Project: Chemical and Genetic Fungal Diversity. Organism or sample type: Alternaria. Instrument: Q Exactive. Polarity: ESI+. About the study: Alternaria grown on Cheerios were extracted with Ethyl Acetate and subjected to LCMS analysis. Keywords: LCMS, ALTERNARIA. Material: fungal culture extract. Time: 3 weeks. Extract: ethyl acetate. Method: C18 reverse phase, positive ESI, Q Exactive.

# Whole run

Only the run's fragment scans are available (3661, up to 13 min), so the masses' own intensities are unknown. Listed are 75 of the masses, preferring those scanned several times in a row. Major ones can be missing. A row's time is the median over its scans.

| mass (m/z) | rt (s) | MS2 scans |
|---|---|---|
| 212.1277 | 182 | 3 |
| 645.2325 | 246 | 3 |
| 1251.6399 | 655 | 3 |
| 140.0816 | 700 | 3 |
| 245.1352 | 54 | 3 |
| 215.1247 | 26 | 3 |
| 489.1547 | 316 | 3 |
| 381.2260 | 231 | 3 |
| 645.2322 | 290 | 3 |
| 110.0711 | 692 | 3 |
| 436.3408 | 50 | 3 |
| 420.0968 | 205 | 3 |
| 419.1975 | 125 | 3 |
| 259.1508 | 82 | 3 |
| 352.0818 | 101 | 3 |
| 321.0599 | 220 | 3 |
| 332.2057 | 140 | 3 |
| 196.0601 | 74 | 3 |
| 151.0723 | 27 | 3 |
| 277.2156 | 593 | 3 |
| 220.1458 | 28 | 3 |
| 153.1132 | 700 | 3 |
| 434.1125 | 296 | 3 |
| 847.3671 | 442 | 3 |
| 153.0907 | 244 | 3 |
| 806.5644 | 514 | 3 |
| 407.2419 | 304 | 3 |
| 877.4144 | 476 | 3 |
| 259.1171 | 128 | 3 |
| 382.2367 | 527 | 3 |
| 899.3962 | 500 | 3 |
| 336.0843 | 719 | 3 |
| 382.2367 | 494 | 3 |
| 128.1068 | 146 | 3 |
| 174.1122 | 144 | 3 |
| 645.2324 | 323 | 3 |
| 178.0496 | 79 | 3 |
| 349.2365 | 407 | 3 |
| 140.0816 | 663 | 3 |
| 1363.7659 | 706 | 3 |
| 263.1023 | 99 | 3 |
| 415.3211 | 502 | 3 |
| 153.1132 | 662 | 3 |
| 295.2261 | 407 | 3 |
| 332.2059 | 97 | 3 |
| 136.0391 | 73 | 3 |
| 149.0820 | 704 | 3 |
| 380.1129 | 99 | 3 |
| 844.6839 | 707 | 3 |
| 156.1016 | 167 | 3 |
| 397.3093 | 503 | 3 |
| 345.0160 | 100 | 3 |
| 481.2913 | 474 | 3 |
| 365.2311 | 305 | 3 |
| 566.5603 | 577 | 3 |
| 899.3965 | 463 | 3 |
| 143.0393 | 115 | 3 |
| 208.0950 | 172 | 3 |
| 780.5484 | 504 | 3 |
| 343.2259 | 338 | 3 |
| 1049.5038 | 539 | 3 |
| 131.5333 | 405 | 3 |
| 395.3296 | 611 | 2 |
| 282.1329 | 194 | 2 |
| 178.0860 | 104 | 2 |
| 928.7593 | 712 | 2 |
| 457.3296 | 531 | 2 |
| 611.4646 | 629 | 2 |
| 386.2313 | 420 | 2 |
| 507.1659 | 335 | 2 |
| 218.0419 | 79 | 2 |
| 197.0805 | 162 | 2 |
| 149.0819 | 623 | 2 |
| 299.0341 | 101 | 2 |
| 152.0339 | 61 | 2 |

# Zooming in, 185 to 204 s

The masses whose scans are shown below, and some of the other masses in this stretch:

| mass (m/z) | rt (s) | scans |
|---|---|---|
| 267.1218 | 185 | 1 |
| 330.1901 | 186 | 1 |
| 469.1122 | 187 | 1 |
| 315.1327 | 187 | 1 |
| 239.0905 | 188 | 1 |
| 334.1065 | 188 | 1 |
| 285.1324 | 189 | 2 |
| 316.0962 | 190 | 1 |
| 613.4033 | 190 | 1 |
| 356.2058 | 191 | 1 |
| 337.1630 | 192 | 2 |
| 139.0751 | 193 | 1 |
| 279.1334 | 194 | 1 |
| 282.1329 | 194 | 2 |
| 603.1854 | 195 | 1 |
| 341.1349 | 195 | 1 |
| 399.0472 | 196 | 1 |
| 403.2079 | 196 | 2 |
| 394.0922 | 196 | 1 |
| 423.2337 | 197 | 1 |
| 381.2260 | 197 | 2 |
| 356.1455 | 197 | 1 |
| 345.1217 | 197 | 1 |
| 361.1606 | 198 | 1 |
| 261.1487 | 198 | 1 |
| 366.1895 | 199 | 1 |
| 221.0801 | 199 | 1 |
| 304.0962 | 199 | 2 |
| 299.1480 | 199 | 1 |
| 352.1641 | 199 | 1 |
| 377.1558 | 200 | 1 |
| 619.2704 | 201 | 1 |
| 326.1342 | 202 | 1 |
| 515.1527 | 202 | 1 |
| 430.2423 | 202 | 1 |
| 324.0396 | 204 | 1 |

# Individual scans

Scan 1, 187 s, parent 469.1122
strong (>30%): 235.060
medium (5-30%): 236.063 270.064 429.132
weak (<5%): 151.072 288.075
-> Ion formula probably C24H21O10+. This ion alone may not settle the call.

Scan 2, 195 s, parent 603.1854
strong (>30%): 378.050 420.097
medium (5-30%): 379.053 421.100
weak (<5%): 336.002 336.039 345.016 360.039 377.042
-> Ion formula probably C28H34NaO13+. What was isolated is the M+2 isotope of that ion.

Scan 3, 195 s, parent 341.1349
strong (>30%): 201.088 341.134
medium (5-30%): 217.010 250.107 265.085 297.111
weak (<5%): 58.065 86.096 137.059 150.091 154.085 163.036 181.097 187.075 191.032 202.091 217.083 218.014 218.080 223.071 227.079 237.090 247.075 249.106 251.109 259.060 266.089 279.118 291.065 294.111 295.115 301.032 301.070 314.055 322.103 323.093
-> Fragment formulas: 237.090 C16H13O2+, 217.083 C11H14NaO3+, 217.010 C9H6NaO5+, 201.088 C11H14NaO2+, 163.036 C7H8NaO3+, 137.059 C8H9O2+. Ion formula probably C18H22NaO5+.

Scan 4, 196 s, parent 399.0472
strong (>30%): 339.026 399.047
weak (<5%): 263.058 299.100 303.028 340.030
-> Mass differences fit C2H4O2 to 339.026. Ion C15H18Cl2N2NaO5+, likely [M+Na]+ of C15H18Cl2N2O5; structure open. This ion alone may not settle the call.

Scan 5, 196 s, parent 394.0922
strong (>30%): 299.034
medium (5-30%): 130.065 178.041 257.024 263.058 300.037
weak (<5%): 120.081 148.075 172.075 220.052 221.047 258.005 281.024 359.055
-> Comes out with scan 4, and together they fit one molecule, C15H18Cl2N2O5, as [M+Na]+ there and [M+NH4]+ here. The ion is then C15H22Cl2N3O5+.
Structure candidates for C15H18Cl2N2O5 [M+NH4]+, most likely first:
20% CC(=O)Nc1ccc(C(O)C(COC(C)=O)NC(=O)C(Cl)Cl)cc1 (in silico)
80% none of these

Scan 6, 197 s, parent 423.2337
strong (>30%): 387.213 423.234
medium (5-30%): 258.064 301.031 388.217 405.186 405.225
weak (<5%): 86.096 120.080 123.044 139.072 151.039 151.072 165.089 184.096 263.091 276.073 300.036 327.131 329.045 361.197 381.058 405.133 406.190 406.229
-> Mass differences fit 2 H2O to 387.213. Ion formula probably C21H36NaO7+.

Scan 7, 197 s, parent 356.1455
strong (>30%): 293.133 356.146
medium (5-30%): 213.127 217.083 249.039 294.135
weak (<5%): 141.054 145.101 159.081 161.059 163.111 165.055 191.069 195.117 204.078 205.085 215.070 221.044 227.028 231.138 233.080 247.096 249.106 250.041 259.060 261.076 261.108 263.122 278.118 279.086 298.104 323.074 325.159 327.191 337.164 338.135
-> Composition C18H23NNaO5+; not identified further. This ion alone may not settle the call.

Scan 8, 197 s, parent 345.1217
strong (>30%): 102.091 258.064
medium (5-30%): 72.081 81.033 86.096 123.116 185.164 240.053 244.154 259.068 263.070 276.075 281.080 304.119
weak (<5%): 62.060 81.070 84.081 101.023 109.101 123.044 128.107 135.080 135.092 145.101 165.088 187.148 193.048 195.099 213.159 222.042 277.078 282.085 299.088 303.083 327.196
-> Small ions: 123.116 C9H15+, 102.091 C5H12NO+, 86.096 C5H12N+, 81.033 C5H5O+, 72.081 C4H10N+.

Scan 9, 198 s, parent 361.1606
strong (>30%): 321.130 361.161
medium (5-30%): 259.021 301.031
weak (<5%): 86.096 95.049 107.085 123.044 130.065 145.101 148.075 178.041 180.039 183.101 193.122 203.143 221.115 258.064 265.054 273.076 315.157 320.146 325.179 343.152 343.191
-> Composition C18H26NaO6+; not identified further. This scan alone may not settle the call.

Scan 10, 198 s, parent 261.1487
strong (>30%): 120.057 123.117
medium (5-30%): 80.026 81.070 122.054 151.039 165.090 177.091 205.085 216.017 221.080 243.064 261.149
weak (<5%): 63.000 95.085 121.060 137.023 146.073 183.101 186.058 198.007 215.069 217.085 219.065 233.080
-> Ion formula probably C16H21O3+. This scan alone may not settle the call.

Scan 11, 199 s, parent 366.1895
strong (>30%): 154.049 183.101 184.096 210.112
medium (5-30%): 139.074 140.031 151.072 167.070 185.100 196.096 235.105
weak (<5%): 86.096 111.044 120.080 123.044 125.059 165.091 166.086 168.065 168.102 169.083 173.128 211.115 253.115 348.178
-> Ion formula probably C19H28NO6+. This scan alone may not settle the call.

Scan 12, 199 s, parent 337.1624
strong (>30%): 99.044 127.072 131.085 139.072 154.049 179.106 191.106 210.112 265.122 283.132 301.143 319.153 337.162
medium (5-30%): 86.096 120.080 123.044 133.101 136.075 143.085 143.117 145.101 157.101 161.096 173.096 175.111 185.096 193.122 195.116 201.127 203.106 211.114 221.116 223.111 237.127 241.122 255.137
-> Mass differences fit H2O to 319.153, 2 H2O to 301.143, 3 H2O to 283.132, C6H10O5 to 175.111. Small ions: 145.101 C11H13+, 133.101 C10H13+, 131.085 C10H11+, 99.044 C5H7O2+, 86.096 C5H12N+. Commonly read as 86.096 (leucine or isoleucine immonium), though other structures fit.

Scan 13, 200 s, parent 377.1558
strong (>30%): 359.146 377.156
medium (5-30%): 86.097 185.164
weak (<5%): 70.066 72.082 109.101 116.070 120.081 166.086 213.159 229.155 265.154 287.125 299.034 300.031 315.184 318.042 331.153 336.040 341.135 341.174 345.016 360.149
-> Mass differences fit H2O to 359.146. Small ions: 120.081 C8H10N+.

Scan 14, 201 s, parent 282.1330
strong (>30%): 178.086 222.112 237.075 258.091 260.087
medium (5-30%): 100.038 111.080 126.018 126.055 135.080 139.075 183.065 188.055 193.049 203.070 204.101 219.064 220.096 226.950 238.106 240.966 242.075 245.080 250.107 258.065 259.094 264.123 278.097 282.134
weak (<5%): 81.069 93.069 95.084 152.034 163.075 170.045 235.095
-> Mass differences fit CH4O to 250.107, C2H7N to 237.075, C2H4O2 to 222.112. Assigned ions: 222.112 C12H16NO3+, 178.086 C10H12NO2+. Ion C14H20NO5+, likely [M+H]+ of C14H19NO5; structure open.

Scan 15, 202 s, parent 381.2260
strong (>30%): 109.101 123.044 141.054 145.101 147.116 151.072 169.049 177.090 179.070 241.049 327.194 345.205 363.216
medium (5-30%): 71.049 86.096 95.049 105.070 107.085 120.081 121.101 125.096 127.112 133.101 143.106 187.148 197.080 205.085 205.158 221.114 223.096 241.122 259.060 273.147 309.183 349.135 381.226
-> Mass differences fit H2O to 363.216, 2 H2O to 345.205, 3 H2O to 327.194. Small ions: 169.049 C8H9O4+, 147.116 C11H15+, 141.054 C7H9O3+, 123.044 C7H7O2+, 109.101 C8H13+.

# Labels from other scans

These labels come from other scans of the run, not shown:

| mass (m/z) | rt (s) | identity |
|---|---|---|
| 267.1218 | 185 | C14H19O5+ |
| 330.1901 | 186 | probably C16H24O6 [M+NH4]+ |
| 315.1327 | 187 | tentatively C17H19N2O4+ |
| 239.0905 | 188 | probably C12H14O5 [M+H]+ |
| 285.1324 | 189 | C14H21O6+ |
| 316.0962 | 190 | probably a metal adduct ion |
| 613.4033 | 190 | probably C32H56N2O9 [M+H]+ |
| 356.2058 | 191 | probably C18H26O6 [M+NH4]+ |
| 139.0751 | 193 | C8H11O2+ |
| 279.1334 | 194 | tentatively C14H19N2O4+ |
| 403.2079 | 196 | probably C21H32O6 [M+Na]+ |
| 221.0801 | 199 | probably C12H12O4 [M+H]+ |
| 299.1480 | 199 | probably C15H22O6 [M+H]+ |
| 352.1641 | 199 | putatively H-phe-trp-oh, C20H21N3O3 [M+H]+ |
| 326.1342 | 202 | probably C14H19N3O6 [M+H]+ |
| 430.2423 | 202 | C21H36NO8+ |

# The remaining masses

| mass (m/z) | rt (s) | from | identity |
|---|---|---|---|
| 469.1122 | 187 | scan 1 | tentatively C24H21O10+ |
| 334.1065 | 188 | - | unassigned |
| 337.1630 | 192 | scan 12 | unassigned |
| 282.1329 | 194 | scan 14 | probably C14H19NO5 [M+H]+ |
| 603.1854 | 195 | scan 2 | perhaps an isotope peak of C28H34NaO13+ |
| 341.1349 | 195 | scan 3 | tentatively C18H22NaO5+ |
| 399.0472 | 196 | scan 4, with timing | probably [M+Na]+ of the molecule that gives 394.0922 (C15H18Cl2N2O5) |
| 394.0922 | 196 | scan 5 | probably C15H18Cl2N2O5 [M+NH4]+ |
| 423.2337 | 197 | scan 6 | tentatively C21H36NaO7+ |
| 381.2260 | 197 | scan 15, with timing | probably [M+H]+ of the molecule that gives 403.2079 (C21H32O6) |
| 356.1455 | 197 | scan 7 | probably C18H23NNaO5+ |
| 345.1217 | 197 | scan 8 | unassigned |
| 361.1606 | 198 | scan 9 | probably C18H26NaO6+ |
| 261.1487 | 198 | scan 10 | tentatively C16H21O3+ |
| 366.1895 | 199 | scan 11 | tentatively C19H28NO6+ |
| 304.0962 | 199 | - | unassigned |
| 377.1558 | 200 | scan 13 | unassigned |
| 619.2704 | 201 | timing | probably [2M+Na]+ of the molecule that gives 299.1480 (C15H22O6) |
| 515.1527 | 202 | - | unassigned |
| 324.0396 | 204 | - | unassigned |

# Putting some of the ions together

- At 196 s, 2 masses probably come from one molecule, C21H32O6: 403.2079 [M+Na]+ and 381.2260 [M+H]+.
- At 196 s, 2 masses probably come from one molecule, C15H18Cl2N2O5: 394.0922 [M+NH4]+ and 399.0472 [M+Na]+.
- At 199 s, 2 masses probably come from one molecule, C15H22O6: 299.1480 [M+H]+ and 619.2704 [2M+Na]+.